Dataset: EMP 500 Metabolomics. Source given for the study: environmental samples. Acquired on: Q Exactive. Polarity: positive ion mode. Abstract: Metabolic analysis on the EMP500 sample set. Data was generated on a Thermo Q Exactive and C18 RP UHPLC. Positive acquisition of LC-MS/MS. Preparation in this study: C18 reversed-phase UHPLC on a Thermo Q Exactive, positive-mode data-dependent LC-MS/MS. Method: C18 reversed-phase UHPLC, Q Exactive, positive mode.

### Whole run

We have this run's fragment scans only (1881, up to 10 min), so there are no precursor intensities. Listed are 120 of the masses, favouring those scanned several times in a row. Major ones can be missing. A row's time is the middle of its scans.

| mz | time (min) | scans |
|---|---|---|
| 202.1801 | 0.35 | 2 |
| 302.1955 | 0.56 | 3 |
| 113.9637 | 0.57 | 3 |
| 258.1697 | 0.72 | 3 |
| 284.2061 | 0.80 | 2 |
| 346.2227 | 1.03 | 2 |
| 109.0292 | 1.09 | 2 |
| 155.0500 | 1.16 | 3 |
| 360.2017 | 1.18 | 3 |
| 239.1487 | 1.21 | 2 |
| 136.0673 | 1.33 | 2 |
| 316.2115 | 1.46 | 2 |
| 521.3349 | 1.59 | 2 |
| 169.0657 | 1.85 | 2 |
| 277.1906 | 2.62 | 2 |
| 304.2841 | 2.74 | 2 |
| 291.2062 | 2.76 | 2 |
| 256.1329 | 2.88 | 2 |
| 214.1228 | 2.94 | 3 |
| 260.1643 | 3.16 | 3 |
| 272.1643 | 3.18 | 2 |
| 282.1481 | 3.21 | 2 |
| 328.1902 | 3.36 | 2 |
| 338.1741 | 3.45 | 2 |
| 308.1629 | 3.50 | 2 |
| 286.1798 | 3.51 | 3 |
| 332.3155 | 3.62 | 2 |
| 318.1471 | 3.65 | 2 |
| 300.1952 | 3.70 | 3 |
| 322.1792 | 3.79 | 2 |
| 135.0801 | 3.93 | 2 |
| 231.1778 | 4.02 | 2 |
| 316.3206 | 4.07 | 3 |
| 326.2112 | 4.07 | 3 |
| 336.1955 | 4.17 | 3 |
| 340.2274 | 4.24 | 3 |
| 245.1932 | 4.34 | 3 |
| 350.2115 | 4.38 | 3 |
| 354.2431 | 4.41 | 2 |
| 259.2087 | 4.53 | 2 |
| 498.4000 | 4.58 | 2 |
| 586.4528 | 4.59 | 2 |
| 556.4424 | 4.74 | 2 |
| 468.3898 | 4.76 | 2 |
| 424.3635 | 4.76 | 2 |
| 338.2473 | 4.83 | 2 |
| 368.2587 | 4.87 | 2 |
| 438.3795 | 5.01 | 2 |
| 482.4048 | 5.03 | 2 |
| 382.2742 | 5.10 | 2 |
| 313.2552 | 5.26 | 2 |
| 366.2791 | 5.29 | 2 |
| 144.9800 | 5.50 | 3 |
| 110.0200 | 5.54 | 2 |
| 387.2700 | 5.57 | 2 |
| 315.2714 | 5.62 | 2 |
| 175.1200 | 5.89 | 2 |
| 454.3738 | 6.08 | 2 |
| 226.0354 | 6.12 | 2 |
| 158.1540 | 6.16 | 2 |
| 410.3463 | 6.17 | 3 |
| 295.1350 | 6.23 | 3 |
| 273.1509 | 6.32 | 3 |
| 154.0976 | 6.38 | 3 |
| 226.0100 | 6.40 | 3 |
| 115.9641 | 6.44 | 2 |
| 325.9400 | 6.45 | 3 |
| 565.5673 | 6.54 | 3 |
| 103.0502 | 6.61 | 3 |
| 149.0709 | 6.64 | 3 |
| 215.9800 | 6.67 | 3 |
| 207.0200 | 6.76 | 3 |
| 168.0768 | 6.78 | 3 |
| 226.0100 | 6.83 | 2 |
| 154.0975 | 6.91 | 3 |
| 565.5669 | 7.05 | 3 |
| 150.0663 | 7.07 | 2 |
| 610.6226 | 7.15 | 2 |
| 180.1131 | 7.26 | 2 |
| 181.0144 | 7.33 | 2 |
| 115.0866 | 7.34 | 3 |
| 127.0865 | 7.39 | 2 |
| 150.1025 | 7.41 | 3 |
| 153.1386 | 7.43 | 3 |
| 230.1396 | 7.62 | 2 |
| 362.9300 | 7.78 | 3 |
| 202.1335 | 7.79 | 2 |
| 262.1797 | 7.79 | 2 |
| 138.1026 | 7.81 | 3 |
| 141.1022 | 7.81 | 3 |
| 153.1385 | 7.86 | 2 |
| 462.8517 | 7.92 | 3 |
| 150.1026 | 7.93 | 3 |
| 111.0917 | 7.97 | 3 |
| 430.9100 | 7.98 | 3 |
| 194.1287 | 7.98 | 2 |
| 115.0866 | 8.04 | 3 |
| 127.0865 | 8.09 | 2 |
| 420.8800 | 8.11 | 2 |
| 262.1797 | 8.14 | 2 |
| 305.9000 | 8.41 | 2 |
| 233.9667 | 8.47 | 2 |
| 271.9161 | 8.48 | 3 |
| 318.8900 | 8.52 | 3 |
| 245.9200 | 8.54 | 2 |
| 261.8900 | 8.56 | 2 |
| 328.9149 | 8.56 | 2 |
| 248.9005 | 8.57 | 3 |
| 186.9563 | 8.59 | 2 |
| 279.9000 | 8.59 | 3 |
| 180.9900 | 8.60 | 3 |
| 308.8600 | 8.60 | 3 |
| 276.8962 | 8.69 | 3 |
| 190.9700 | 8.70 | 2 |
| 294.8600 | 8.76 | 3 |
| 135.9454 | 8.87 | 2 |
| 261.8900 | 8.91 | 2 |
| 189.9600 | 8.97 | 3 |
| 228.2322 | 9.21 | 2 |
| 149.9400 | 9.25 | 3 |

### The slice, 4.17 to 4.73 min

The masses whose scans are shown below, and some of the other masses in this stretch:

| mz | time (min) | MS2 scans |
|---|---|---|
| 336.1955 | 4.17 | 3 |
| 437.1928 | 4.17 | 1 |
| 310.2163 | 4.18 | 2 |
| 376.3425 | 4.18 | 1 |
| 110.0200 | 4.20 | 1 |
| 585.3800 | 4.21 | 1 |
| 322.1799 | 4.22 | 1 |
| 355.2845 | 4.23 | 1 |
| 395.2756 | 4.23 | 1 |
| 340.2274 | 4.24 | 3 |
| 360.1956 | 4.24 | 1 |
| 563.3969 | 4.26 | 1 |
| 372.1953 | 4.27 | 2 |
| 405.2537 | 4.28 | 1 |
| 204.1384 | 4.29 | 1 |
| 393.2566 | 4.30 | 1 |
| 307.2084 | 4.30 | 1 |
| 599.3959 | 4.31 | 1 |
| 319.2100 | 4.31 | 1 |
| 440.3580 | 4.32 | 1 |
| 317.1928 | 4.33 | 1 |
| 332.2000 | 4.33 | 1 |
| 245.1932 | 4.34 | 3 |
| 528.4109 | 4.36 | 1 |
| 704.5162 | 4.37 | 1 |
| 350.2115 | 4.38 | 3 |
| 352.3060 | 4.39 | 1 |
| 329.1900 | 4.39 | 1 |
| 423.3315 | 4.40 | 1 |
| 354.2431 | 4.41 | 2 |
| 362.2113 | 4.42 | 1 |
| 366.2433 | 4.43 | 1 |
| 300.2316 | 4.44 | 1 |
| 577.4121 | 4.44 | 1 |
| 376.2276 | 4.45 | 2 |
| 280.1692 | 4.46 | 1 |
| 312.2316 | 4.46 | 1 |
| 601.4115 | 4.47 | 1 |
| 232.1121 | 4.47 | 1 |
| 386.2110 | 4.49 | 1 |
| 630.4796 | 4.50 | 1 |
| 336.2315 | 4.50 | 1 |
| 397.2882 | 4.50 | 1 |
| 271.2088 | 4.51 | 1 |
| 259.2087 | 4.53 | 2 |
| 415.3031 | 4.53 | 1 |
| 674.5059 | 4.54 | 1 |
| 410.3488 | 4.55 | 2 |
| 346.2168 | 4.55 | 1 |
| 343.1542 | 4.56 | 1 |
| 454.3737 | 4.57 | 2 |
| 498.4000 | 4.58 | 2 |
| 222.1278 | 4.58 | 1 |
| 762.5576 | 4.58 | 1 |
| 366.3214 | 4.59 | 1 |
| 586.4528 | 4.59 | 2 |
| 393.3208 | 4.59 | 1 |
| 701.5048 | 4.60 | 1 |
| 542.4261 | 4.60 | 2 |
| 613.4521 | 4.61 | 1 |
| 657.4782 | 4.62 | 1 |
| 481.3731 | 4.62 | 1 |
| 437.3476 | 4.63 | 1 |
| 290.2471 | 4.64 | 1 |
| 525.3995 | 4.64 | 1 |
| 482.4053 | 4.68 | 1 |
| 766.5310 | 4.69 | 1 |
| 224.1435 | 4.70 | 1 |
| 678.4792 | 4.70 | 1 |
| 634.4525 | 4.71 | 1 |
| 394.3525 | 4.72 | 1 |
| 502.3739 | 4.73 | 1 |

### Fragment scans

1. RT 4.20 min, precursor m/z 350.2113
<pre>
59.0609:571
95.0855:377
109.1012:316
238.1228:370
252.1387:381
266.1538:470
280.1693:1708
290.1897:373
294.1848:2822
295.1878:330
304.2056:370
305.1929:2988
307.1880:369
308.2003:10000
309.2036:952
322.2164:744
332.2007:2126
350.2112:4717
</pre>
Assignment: The ion is C23H28NO2+.
Peak formulas, by exact mass: m/z 350.2112 precursor; m/z 332.2007 C23H26NO+ loss of H2O; m/z 322.2164 C22H28NO+ loss of CO; m/z 308.2003 C21H26NO+ loss of C2H2O; m/z 294.1848 C20H24NO+ loss of C3H4O; m/z 280.1693 C19H22NO+ loss of C4H6O; m/z 266.1538 C18H20NO+ loss of C5H8O

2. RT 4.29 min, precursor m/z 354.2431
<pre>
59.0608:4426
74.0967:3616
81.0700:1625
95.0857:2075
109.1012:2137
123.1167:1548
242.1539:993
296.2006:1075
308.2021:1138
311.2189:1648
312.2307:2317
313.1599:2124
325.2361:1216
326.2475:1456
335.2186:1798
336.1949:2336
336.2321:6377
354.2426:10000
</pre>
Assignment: Tentative composition C23H32NO2+.
Peak formulas, by exact mass: m/z 354.2426 precursor; m/z 336.2321 C23H30NO+ loss of H2O; m/z 326.2475 C22H32NO+ loss of CO; m/z 312.2307 C21H30NO+ loss of C2H2O; m/z 308.2021 C21H26NO+ loss of C2H6O; m/z 296.2006 C20H26NO+ loss of C3H6O; m/z 242.1539 C16H20NO+; m/z 123.1167 C9H15+; m/z 109.1012 C8H13+; m/z 95.0857 C7H11+; m/z 81.0700 C6H9+; m/z 74.0967 C4H12N+

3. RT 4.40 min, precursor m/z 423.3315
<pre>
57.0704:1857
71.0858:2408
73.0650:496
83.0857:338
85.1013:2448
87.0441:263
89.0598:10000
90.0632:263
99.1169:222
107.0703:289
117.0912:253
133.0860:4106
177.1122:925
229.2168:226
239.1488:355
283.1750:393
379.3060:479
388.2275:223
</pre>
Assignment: Tentatively CCCCCCCCCCOCCOCCOCCOCCOCCOCCO or a related isomer (C22H46O7, [M+H]+). Class: Organooxygen compounds.
Peak formulas, by exact mass: m/z 379.3060 C20H43O6+ loss of C2H4O; m/z 177.1122 C8H17O4+; m/z 133.0860 C6H13O3+; m/z 89.0598 C4H9O2+; m/z 85.1013 C6H13+; m/z 73.0650 C4H9O+; m/z 71.0858 C5H11+; m/z 57.0704 C4H9+

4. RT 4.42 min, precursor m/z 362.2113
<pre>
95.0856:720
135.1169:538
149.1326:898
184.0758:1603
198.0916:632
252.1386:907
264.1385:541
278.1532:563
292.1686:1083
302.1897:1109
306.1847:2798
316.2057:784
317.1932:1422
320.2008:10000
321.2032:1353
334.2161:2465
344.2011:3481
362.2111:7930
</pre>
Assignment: The ion is C24H28NO2+.
Peak formulas, by exact mass: m/z 362.2111 precursor; m/z 344.2011 C24H26NO+ loss of H2O; m/z 334.2161 C23H28NO+ loss of CO; m/z 320.2008 C22H26NO+ loss of C2H2O; m/z 316.2057 C23H26N+ loss of CH2O2; m/z 306.1847 C21H24NO+ loss of C3H4O; m/z 302.1897 C22H24N+ loss of C2H4O2; m/z 292.1686 C20H22NO+ loss of C4H6O; m/z 278.1532 C19H20NO+ loss of C5H8O; m/z 264.1385 C18H18NO+ loss of C6H10O; m/z 252.1386 C17H18NO+; m/z 198.0916 C13H12NO+; m/z 184.0758 C12H10NO+; m/z 149.1326 C11H17+; m/z 135.1169 C10H15+; m/z 95.0856 C7H11+

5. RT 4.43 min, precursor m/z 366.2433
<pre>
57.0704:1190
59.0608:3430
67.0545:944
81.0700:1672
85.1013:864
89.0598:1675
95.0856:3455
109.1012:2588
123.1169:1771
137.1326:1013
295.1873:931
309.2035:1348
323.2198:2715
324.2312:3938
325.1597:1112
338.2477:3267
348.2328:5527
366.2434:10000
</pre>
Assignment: The ion is C24H32NO2+.
Peak formulas, by exact mass: m/z 366.2434 precursor; m/z 348.2328 C24H30NO+ loss of H2O; m/z 338.2477 C23H32NO+ loss of CO; m/z 324.2312 C22H30NO+ loss of C2H2O; m/z 137.1326 C10H17+; m/z 123.1169 C9H15+; m/z 109.1012 C8H13+; m/z 95.0856 C7H11+; m/z 85.1013 C6H13+; m/z 81.0700 C6H9+; m/z 67.0545 C5H7+; m/z 57.0704 C4H9+

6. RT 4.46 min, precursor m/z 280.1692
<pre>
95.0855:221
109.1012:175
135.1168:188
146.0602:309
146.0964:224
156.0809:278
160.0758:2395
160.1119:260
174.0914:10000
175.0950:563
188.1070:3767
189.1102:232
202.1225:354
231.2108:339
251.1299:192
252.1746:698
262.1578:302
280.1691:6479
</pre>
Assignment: Likely formula C19H21NO ([M+H]+, ion C19H22NO+).
Peak formulas, by exact mass: m/z 280.1691 precursor; m/z 252.1746 C18H22N+ loss of CO; m/z 188.1070 C12H14NO+ loss of C7H8; m/z 174.0914 C11H12NO+; m/z 160.0758 C10H10NO+

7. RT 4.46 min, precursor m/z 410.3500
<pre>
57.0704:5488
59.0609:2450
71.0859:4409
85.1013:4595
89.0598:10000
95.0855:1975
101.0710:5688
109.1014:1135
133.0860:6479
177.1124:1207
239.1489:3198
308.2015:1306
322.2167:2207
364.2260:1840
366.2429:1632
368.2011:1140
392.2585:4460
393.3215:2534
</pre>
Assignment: Tentative composition C21H48NO6+. A better scan would help confirm this.
Candidates for C21H44O6 [M+NH4]+, with the chance of each: 2-[2-[2-[2-(2-undecoxyethoxy)ethoxy]ethoxy]ethoxy]ethanol, CCCCCCCCCCCOCCOCCOCCOCCOCCO: 0.35; not listed: 0.65
Peak formulas, by exact mass: m/z 393.3215 C21H45O6+ loss of NH3; m/z 239.1489 C10H23O6+; m/z 109.1014 C8H13+; m/z 95.0855 C7H11+; m/z 85.1013 C6H13+; m/z 71.0859 C5H11+; m/z 57.0704 C4H9+

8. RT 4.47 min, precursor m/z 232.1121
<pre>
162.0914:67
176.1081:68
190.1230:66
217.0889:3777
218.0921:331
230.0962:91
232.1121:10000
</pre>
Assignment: Likely formula C17H13N ([M+H]+, ion C17H14N+). Class: Indoles and derivatives.
Peak formulas, by exact mass: m/z 232.1121 precursor; m/z 217.0889 C16H11N+•

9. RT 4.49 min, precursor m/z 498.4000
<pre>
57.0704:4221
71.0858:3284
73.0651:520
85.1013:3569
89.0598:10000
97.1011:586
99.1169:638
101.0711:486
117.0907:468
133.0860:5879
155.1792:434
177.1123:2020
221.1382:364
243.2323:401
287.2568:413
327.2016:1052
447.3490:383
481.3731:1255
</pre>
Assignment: Tentatively CCCCCCCCCCCOCCOCCOCCOCCOCCOCCOCCO or a related isomer (C25H52O8, [M+NH4]+). Class: Organooxygen compounds.
Peak formulas, by exact mass: m/z 481.3731 C25H53O8+ loss of NH3; m/z 327.2016 C14H31O8+; m/z 243.2323 C15H31O2+; m/z 177.1123 C8H17O4+; m/z 155.1792 C11H23+; m/z 133.0860 C6H13O3+; m/z 117.0907 C6H13O2+; m/z 99.1169 C7H15+; m/z 97.1011 C7H13+; m/z 89.0598 C4H9O2+; m/z 85.1013 C6H13+; m/z 73.0651 C4H9O+; m/z 71.0858 C5H11+; m/z 57.0704 C4H9+

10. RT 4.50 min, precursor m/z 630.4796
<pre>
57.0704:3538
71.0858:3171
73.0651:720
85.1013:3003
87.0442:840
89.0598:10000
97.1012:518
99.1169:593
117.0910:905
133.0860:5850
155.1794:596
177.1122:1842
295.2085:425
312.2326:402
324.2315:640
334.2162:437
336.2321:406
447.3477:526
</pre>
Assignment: Tentatively CCCCCCCCCCCOCCOCCOCCOCCOCCOCCOCCOCCOCCOCCO or a related isomer (C31H64O11, [M+NH4]+). Class: Organooxygen compounds.
Peak formulas, by exact mass: m/z 336.2321 C23H30NO+; m/z 324.2315 C22H30NO+; m/z 312.2326 C21H30NO+; m/z 177.1122 C8H17O4+; m/z 155.1794 C11H23+; m/z 133.0860 C6H13O3+; m/z 117.0910 C6H13O2+; m/z 99.1169 C7H15+; m/z 97.1012 C7H13+; m/z 89.0598 C4H9O2+; m/z 87.0442 C4H7O2+; m/z 85.1013 C6H13+; m/z 73.0651 C4H9O+; m/z 71.0858 C5H11+; m/z 57.0704 C4H9+

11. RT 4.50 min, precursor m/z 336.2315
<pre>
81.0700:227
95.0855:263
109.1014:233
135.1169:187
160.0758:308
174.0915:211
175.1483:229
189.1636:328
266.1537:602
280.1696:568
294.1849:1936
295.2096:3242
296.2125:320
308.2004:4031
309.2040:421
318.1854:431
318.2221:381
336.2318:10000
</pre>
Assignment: Tentative composition C23H30NO+.
Peak formulas, by exact mass: m/z 336.2318 precursor; m/z 318.2221 C23H28N+ loss of H2O; m/z 308.2004 C21H26NO+ loss of C2H4; m/z 294.1849 C20H24NO+ loss of C3H6; m/z 280.1696 C19H22NO+ loss of C4H8; m/z 266.1537 C18H20NO+ loss of C5H10; m/z 189.1636 C14H21+; m/z 175.1483 C13H19+; m/z 174.0915 C11H12NO+; m/z 160.0758 C10H10NO+; m/z 135.1169 C10H15+; m/z 109.1014 C8H13+; m/z 95.0855 C7H11+; m/z 81.0700 C6H9+

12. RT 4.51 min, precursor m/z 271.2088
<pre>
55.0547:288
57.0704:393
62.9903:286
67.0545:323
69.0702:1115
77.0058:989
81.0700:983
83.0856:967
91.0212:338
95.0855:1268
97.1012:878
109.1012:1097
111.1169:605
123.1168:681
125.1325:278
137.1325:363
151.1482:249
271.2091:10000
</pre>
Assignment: The ion is C16H31OS+. A better scan would help confirm this.
Peak formulas, by exact mass: m/z 271.2091 precursor; m/z 151.1482 C11H19+; m/z 137.1325 C10H17+; m/z 125.1325 C9H17+; m/z 123.1168 C9H15+; m/z 111.1169 C8H15+; m/z 109.1012 C8H13+; m/z 97.1012 C7H13+; m/z 95.0855 C7H11+; m/z 91.0212 C3H7OS+; m/z 83.0856 C6H11+; m/z 81.0700 C6H9+; m/z 77.0058 C2H5OS+; m/z 69.0702 C5H9+; m/z 67.0545 C5H7+; m/z 62.9903 CH3OS+; m/z 57.0704 C4H9+; m/z 55.0547 C4H7+

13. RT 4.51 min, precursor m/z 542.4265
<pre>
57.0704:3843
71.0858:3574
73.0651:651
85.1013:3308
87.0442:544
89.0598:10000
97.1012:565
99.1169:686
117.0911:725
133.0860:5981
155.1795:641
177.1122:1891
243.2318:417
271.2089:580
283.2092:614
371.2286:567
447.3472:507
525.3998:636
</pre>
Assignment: Tentatively CCCCCCCCCCCOCCOCCOCCOCCOCCOCCOCCOCCO or a related isomer (C27H56O9, [M+NH4]+). Class: Organooxygen compounds.
Peak formulas, by exact mass: m/z 525.3998 C27H57O9+ loss of NH3; m/z 371.2286 C16H35O9+; m/z 243.2318 C15H31O2+; m/z 177.1122 C8H17O4+; m/z 155.1795 C11H23+; m/z 133.0860 C6H13O3+; m/z 117.0911 C6H13O2+; m/z 99.1169 C7H15+; m/z 97.1012 C7H13+; m/z 89.0598 C4H9O2+; m/z 87.0442 C4H7O2+; m/z 85.1013 C6H13+; m/z 73.0651 C4H9O+; m/z 71.0858 C5H11+; m/z 57.0704 C4H9+

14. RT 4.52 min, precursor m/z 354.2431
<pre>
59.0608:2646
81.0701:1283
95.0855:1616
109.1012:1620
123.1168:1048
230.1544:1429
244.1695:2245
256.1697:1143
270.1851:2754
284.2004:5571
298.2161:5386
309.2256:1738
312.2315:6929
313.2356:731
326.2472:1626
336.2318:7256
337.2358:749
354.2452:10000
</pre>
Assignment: The ion is C23H32NO2+.
Peak formulas, by exact mass: m/z 354.2452 precursor; m/z 336.2318 C23H30NO+ loss of H2O; m/z 326.2472 C22H32NO+ loss of CO; m/z 312.2315 C21H30NO+ loss of C2H2O; m/z 298.2161 C20H28NO+ loss of C3H4O; m/z 284.2004 C19H26NO+ loss of C4H6O; m/z 270.1851 C18H24NO+ loss of C5H8O; m/z 256.1697 C17H22NO+ loss of C6H10O; m/z 244.1695 C16H22NO+; m/z 230.1544 C15H20NO+; m/z 123.1168 C9H15+; m/z 109.1012 C8H13+; m/z 95.0855 C7H11+; m/z 81.0701 C6H9+

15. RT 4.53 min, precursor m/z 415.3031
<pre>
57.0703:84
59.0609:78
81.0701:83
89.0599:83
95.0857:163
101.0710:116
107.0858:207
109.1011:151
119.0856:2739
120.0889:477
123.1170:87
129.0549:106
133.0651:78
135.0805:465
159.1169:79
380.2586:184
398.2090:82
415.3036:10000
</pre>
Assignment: By mass alone: 119.0856 C9H11+, 109.1011 C8H13+, 107.0858 C8H11+, 95.0857 C7H11+. No formula scored well. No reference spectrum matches.

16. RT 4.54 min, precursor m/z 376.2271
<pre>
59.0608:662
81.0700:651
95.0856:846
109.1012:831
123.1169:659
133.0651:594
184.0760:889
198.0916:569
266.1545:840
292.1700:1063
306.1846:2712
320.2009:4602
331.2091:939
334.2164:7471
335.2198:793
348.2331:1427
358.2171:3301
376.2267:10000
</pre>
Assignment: The ion is C25H30NO2+.
Peak formulas, by exact mass: m/z 376.2267 precursor; m/z 358.2171 C25H28NO+ loss of H2O; m/z 348.2331 C24H30NO+ loss of CO; m/z 334.2164 C23H28NO+ loss of C2H2O; m/z 320.2009 C22H26NO+ loss of C3H4O; m/z 306.1846 C21H24NO+ loss of C4H6O; m/z 292.1700 C20H22NO+ loss of C5H8O; m/z 266.1545 C18H20NO+; m/z 198.0916 C13H12NO+; m/z 184.0760 C12H10NO+; m/z 133.0651 C9H9O+; m/z 123.1169 C9H15+; m/z 109.1012 C8H13+; m/z 95.0856 C7H11+; m/z 81.0700 C6H9+

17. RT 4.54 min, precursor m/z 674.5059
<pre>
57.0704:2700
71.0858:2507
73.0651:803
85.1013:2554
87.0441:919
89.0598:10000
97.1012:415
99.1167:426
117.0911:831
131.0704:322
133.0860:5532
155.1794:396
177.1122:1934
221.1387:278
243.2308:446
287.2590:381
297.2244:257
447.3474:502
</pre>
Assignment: Tentatively CCCCCCCCCCCOCCOCCOCCOCCOCCOCCOCCOCCOCCOCCOCCO or a related isomer (C33H68O12, [M+NH4]+). Class: Organooxygen compounds.
Peak formulas, by exact mass: m/z 243.2308 C15H31O2+; m/z 177.1122 C8H17O4+; m/z 133.0860 C6H13O3+; m/z 117.0911 C6H13O2+; m/z 99.1167 C7H15+; m/z 97.1012 C7H13+; m/z 89.0598 C4H9O2+; m/z 87.0441 C4H7O2+; m/z 85.1013 C6H13+; m/z 73.0651 C4H9O+; m/z 71.0858 C5H11+; m/z 57.0704 C4H9+

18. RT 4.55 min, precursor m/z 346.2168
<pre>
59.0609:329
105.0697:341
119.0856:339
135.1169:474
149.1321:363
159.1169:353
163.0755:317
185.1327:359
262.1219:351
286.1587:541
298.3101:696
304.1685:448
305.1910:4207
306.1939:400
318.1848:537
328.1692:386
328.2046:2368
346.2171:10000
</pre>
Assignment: Level 4: C24H27NO | [M+H]+.
Peak formulas, by exact mass: m/z 346.2171 precursor; m/z 328.2046 C24H26N+ loss of H2O; m/z 318.1848 C22H24NO+ loss of C2H4; m/z 305.1910 C22H25O+ loss of C2H3N; m/z 304.1685 C21H22NO+ loss of C3H6; m/z 286.1587 C21H20N+ loss of C3H8O; m/z 262.1219 C18H16NO+ loss of C6H12; m/z 185.1327 C14H17+; m/z 159.1169 C12H15+; m/z 149.1321 C11H17+; m/z 135.1169 C10H15+; m/z 119.0856 C9H11+; m/z 105.0697 C8H9+

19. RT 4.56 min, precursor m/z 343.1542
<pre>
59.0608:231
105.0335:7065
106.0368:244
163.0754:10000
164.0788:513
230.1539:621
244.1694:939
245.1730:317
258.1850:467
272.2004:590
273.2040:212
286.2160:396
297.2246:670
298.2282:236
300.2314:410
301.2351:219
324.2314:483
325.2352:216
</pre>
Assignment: Tentatively Di(propylene glycol) dibenzoate, CC(COCC(C)OC(=O)c1ccccc1)OC(=O)c1ccccc1 (C20H22O5, [M+H]+). Class: Benzene and substituted derivatives. A better scan would help confirm this.
Candidates for C20H22O5 [M+H]+, with the chance of each: Di(propylene glycol) dibenzoate, CC(COCC(C)OC(=O)c1ccccc1)OC(=O)c1ccccc1: 0.57; 2-(2-benzoyloxypropoxy)propyl benzoate, CC(COC(=O)c1ccccc1)OCC(C)OC(=O)c1ccccc1: 0.10; 3-(3-benzoyloxypropoxy)propyl benzoate, O=C(OCCCOCCCOC(=O)c1ccccc1)c1ccccc1: 0.09; 2-(1-benzoyloxypropan-2-yloxy)propyl benzoate, CC(COC(=O)c1ccccc1)OC(C)COC(=O)c1ccccc1: 0.08; not listed: 0.16
Peak formulas, by exact mass: m/z 163.0754 C10H11O2+; m/z 105.0335 C7H5O+

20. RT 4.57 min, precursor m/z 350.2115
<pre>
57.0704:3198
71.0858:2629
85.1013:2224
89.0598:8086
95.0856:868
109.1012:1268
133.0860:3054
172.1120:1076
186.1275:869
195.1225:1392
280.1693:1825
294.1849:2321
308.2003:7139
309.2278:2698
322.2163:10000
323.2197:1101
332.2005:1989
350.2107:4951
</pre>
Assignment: Tentative composition C23H28NO2+. A better scan would help confirm this.
Peak formulas, by exact mass: m/z 350.2107 precursor; m/z 332.2005 C23H26NO+ loss of H2O; m/z 322.2163 C22H28NO+ loss of CO; m/z 308.2003 C21H26NO+ loss of C2H2O; m/z 294.1849 C20H24NO+ loss of C3H4O; m/z 280.1693 C19H22NO+ loss of C4H6O; m/z 186.1275 C13H16N+; m/z 172.1120 C12H14N+; m/z 109.1012 C8H13+; m/z 95.0856 C7H11+; m/z 85.1013 C6H13+; m/z 71.0858 C5H11+; m/z 57.0704 C4H9+

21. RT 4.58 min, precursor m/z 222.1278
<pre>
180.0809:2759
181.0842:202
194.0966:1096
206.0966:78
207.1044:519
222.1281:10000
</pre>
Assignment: Likely formula C16H15N ([M+H]+, ion C16H16N+). Class: Indoles and derivatives.
Candidates for C16H15N [M+H]+, with the chance of each: 2,3,4,11-tetrahydro-1H-benzo[a]carbazole, c1ccc2c(c1)[nH]c1c3c(ccc12)CCCC3: 0.07; 7,8,9,10-tetrahydro-5H-benzo[b]carbazole, c1ccc2c(c1)[nH]c1cc3c(cc12)CCCC3: 0.06; CC1CCc2ccc3c([nH]c4ccccc43)c21 (in silico): 0.04; CC1CCn2c3ccccc3c3cccc1c32 (in silico): 0.03; not listed: 0.80
Peak formulas, by exact mass: m/z 222.1281 precursor; m/z 207.1044 C15H13N+•; m/z 194.0966 C14H12N+ loss of C2H4; m/z 180.0809 C13H10N+ loss of C3H6

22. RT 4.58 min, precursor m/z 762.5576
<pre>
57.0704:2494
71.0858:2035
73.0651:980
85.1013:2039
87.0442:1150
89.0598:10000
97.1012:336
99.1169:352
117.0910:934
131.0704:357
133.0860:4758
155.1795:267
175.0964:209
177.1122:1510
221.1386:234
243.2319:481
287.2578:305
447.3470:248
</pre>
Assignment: Likely formula C37H76O14 ([M+NH4]+, ion C37H80NO14+). Class: Organooxygen compounds.
Candidates for C37H76O14 [M+NH4]+, with the chance of each: CCCCCCCCCCCOCCOCCOCCOCCOCCOCCOCCOCCOCCOCCOCCOCCOCCO: 0.46; not listed: 0.54
Peak formulas, by exact mass: m/z 243.2319 C15H31O2+; m/z 177.1122 C8H17O4+; m/z 133.0860 C6H13O3+; m/z 117.0910 C6H13O2+; m/z 89.0598 C4H9O2+; m/z 87.0442 C4H7O2+; m/z 85.1013 C6H13+; m/z 73.0651 C4H9O+; m/z 71.0858 C5H11+; m/z 57.0704 C4H9+

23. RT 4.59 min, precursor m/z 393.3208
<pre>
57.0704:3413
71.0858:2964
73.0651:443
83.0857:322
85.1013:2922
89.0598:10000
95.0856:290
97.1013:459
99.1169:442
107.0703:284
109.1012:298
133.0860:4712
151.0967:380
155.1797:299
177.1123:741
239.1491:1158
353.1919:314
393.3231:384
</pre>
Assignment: [M+H]+ of C21H44O6; probably 2-[2-[2-[2-(2-undecoxyethoxy)ethoxy]ethoxy]ethoxy]ethanol, CCCCCCCCCCCOCCOCCOCCOCCOCCO or a near isomer. Class: Organooxygen compounds.
Peak formulas, by exact mass: m/z 393.3231 precursor; m/z 239.1491 C10H23O6+; m/z 99.1169 C7H15+; m/z 97.1013 C7H13+; m/z 85.1013 C6H13+; m/z 73.0651 C4H9O+; m/z 71.0858 C5H11+; m/z 57.0704 C4H9+

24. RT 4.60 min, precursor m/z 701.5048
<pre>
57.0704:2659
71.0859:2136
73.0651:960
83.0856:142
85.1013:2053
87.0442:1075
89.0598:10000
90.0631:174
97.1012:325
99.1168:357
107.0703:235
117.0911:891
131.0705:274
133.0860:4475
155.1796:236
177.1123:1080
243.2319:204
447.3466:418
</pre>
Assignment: Likely formula C35H72O13 ([M+H]+, ion C35H73O13+). Class: Organooxygen compounds.
Candidates for C35H72O13 [M+H]+, with the chance of each: CCCCCCCCCCCOCCOCCOCCOCCOCCOCCOCCOCCOCCOCCOCCOCCO: 0.48; not listed: 0.52
Peak formulas, by exact mass: m/z 177.1123 C8H17O4+; m/z 133.0860 C6H13O3+; m/z 117.0911 C6H13O2+; m/z 89.0598 C4H9O2+; m/z 87.0442 C4H7O2+; m/z 85.1013 C6H13+; m/z 73.0651 C4H9O+; m/z 71.0859 C5H11+; m/z 57.0704 C4H9+

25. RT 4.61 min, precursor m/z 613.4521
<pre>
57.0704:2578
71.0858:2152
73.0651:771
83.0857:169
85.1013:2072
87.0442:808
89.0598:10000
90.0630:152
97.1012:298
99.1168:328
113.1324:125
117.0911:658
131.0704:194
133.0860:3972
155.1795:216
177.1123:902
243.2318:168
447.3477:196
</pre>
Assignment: The ion is C31H65O11+. Class: Organooxygen compounds.
Peak formulas, by exact mass: m/z 177.1123 C8H17O4+; m/z 133.0860 C6H13O3+; m/z 117.0911 C6H13O2+; m/z 89.0598 C4H9O2+; m/z 87.0442 C4H7O2+; m/z 85.1013 C6H13+; m/z 73.0651 C4H9O+; m/z 71.0858 C5H11+; m/z 57.0704 C4H9+

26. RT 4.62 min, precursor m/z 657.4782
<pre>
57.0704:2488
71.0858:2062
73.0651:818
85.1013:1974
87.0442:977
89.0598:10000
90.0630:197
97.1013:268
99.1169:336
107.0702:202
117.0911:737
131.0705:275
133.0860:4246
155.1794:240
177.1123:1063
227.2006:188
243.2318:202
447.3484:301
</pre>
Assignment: Elutes with scan 17, and the two masses fit one molecule, C33H68O12, as [M+NH4]+ there and [M+H]+ here. Tentatively CCCCCCCCCCCOCCOCCOCCOCCOCCOCCOCCOCCOCCOCCOCCO or a related isomer (C33H68O12, [M+H]+). Class: Organooxygen compounds.
Peak formulas, by exact mass: m/z 177.1123 C8H17O4+; m/z 133.0860 C6H13O3+; m/z 117.0911 C6H13O2+; m/z 89.0598 C4H9O2+; m/z 87.0442 C4H7O2+; m/z 85.1013 C6H13+; m/z 73.0651 C4H9O+; m/z 71.0858 C5H11+; m/z 57.0704 C4H9+

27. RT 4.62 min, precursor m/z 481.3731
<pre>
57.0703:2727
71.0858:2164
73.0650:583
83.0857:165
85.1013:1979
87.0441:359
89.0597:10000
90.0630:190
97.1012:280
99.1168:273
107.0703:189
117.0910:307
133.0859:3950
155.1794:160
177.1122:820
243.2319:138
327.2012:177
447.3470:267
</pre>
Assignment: Comes out with scan 9, and together they fit one molecule, C25H52O8, as [M+NH4]+ there and [M+H]+ here. So this ion is probably C25H53O8+.
Peak formulas, by exact mass: m/z 177.1122 C8H17O4+; m/z 133.0859 C6H13O3+; m/z 89.0597 C4H9O2+; m/z 85.1013 C6H13+; m/z 73.0650 C4H9O+; m/z 71.0858 C5H11+; m/z 57.0703 C4H9+

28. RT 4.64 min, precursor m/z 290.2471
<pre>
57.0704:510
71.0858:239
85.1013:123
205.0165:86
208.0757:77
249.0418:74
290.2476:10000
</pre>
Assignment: The ion is C19H32NO+.
Peak formulas, by exact mass: m/z 290.2476 precursor; m/z 85.1013 C6H13+; m/z 71.0858 C5H11+; m/z 57.0704 C4H9+

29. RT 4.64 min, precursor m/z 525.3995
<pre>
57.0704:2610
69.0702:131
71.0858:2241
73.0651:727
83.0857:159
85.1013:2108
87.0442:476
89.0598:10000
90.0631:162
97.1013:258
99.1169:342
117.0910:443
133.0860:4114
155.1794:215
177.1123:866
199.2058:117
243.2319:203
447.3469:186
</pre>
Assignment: Appears at about the same time as scan 13, and together they fit one molecule, C27H56O9, as [M+NH4]+ there and [M+H]+ here. So this ion is probably C27H57O9+.
Peak formulas, by exact mass: m/z 177.1123 C8H17O4+; m/z 133.0860 C6H13O3+; m/z 117.0910 C6H13O2+; m/z 89.0598 C4H9O2+; m/z 87.0442 C4H7O2+; m/z 85.1013 C6H13+; m/z 73.0651 C4H9O+; m/z 71.0858 C5H11+; m/z 57.0704 C4H9+

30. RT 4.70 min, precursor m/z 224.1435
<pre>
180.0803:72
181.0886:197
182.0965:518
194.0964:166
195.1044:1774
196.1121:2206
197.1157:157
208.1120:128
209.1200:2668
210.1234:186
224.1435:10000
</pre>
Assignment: Likely formula C16H17N ([M+H]+, ion C16H18N+).
Peak formulas, by exact mass: m/z 224.1435 precursor; m/z 209.1200 C15H15N+•; m/z 208.1120 C15H14N+ loss of CH4; m/z 196.1121 C14H14N+ loss of C2H4; m/z 195.1044 C14H13N+•; m/z 194.0964 C14H12N+ loss of C2H6; m/z 182.0965 C13H12N+ loss of C3H6

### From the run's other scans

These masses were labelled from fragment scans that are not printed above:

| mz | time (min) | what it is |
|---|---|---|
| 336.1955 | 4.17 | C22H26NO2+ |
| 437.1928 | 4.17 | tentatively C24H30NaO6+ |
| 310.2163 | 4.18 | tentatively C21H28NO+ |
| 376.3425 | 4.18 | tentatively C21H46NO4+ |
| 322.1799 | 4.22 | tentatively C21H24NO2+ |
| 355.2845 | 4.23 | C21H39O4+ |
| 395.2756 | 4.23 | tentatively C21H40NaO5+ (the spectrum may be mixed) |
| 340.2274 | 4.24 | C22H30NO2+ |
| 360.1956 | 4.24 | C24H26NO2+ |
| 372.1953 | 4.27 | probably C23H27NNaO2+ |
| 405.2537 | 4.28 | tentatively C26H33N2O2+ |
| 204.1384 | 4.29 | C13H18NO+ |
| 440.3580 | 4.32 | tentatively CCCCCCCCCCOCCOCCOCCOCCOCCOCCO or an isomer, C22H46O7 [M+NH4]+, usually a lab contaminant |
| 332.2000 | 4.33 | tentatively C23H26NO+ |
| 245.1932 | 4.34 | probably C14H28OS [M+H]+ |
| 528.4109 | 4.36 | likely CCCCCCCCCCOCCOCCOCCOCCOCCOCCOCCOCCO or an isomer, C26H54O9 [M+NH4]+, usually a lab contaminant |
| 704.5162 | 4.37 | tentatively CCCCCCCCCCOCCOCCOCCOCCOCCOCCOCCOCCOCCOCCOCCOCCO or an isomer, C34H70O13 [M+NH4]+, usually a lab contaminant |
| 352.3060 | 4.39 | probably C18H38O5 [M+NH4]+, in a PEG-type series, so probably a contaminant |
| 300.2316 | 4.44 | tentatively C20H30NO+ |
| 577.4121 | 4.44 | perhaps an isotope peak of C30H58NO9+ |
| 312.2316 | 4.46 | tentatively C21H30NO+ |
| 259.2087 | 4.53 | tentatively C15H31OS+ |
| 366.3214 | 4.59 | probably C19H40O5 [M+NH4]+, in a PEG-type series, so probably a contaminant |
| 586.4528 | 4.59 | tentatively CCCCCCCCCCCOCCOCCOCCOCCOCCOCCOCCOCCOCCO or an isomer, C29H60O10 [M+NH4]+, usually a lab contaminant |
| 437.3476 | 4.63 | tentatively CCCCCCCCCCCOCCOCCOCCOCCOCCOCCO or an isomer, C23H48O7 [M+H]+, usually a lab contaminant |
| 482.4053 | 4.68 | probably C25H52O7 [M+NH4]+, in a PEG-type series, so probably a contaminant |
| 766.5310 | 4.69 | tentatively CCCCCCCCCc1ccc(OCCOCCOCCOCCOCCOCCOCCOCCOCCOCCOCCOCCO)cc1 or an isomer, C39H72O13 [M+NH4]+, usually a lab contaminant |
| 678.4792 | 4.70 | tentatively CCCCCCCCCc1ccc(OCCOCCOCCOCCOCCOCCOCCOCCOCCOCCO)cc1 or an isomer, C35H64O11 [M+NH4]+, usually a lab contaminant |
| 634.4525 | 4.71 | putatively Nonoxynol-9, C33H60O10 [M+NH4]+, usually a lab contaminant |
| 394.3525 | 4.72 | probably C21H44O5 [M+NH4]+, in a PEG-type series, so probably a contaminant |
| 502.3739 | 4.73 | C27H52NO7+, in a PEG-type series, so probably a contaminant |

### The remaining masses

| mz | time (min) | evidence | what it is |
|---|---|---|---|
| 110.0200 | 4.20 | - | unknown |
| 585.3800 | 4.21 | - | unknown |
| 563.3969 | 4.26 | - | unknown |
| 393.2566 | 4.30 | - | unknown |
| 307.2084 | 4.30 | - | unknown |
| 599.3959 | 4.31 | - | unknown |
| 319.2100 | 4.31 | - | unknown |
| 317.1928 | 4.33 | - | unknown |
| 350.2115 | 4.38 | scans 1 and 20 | C23H28NO2+ |
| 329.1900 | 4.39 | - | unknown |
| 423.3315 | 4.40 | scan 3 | tentatively CCCCCCCCCCOCCOCCOCCOCCOCCOCCO or an isomer, C22H46O7 [M+H]+, usually a lab contaminant |
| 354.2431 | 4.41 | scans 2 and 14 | tentatively C23H32NO2+ |
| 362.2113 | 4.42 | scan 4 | C24H28NO2+ |
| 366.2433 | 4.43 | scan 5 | C24H32NO2+ |
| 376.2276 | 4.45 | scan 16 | C25H30NO2+ |
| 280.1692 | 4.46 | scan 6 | probably C19H21NO [M+H]+ |
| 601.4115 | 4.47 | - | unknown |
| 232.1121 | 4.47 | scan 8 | probably C17H13N [M+H]+ |
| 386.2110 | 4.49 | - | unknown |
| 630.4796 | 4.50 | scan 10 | tentatively CCCCCCCCCCCOCCOCCOCCOCCOCCOCCOCCOCCOCCOCCO or an isomer, C31H64O11 [M+NH4]+, usually a lab contaminant |
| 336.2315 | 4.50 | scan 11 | tentatively C23H30NO+ |
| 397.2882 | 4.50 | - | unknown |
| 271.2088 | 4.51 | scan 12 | probably C16H31OS+ |
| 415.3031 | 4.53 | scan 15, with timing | probably [M+Na]+ of the molecule that gives 393.3208 (C21H44O6), usually a lab contaminant |
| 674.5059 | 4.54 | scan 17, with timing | probably [M+NH4]+ of the molecule that gives 657.4782 (C33H68O12), usually a lab contaminant |
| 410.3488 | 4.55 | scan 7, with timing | probably [M+NH4]+ of the molecule that gives 393.3208 (C21H44O6), usually a lab contaminant |
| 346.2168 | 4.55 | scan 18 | probably C24H27NO [M+H]+ |
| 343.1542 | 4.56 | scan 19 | tentatively Di(propylene glycol) dibenzoate, C20H22O5 [M+H]+, usually a lab contaminant |
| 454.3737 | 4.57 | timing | probably [M+NH4]+ of the molecule that gives 437.3476 (tentatively CCCCCCCCCCCOCCOCCOCCOCCOCCOCCO or an isomer), usually a lab contaminant |
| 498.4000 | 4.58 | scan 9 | tentatively CCCCCCCCCCCOCCOCCOCCOCCOCCOCCOCCO or an isomer, C25H52O8 [M+NH4]+, usually a lab contaminant |
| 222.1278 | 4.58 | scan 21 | probably C16H15N [M+H]+ |
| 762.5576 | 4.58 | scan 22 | probably C37H76O14 [M+NH4]+, in a PEG-type series, so probably a contaminant |
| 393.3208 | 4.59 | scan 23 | likely 2-[2-[2-[2-(2-undecoxyethoxy)ethoxy]ethoxy]ethoxy]ethanol or an isomer, C21H44O6 [M+H]+, usually a lab contaminant |
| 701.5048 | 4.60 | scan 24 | probably C35H72O13 [M+H]+, in a PEG-type series, so probably a contaminant |
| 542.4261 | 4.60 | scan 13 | tentatively CCCCCCCCCCCOCCOCCOCCOCCOCCOCCOCCOCCO or an isomer, C27H56O9 [M+NH4]+, usually a lab contaminant |
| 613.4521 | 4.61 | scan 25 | C31H65O11+, in a PEG-type series, so probably a contaminant |
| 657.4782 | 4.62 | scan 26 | tentatively CCCCCCCCCCCOCCOCCOCCOCCOCCOCCOCCOCCOCCOCCOCCO or an isomer, C33H68O12 [M+H]+, usually a lab contaminant |
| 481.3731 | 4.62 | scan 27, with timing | probably [M+H]+ of the molecule that gives 498.4000 (tentatively CCCCCCCCCCCOCCOCCOCCOCCOCCOCCOCCO or an isomer), usually a lab contaminant |
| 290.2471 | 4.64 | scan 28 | C19H32NO+ |
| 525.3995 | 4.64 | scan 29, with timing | probably [M+H]+ of the molecule that gives 542.4261 (tentatively CCCCCCCCCCCOCCOCCOCCOCCOCCOCCOCCOCCO or an isomer), usually a lab contaminant |
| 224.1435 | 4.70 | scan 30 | probably C16H17N [M+H]+ |

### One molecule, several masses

- At 4.58 min, 2 masses probably come from one molecule, tentatively CCCCCCCCCCCOCCOCCOCCOCCOCCOCCOCCO or an isomer (C25H52O8), usually a lab contaminant: 498.4000 [M+NH4]+ and 481.3731 [M+H]+.
- At 4.59 min, 3 masses probably come from one molecule, likely 2-[2-[2-[2-(2-undecoxyethoxy)ethoxy]ethoxy]ethoxy]ethanol or an isomer (C21H44O6), usually a lab contaminant: 393.3208 [M+H]+, 415.3031 [M+Na]+ and 410.3488 [M+NH4]+.
- At 4.60 min, 2 masses probably come from one molecule, tentatively CCCCCCCCCCCOCCOCCOCCOCCOCCOCCOCCOCCO or an isomer (C27H56O9), usually a lab contaminant: 542.4261 [M+NH4]+ and 525.3995 [M+H]+.
- At 4.62 min, 2 masses probably come from one molecule, tentatively CCCCCCCCCCCOCCOCCOCCOCCOCCOCCOCCOCCOCCOCCOCCO or an isomer (C33H68O12), usually a lab contaminant: 657.4782 [M+H]+ and 674.5059 [M+NH4]+.
- At 4.63 min, 2 masses probably come from one molecule, tentatively CCCCCCCCCCCOCCOCCOCCOCCOCCOCCO or an isomer (C23H48O7), usually a lab contaminant: 437.3476 [M+H]+ and 454.3737 [M+NH4]+.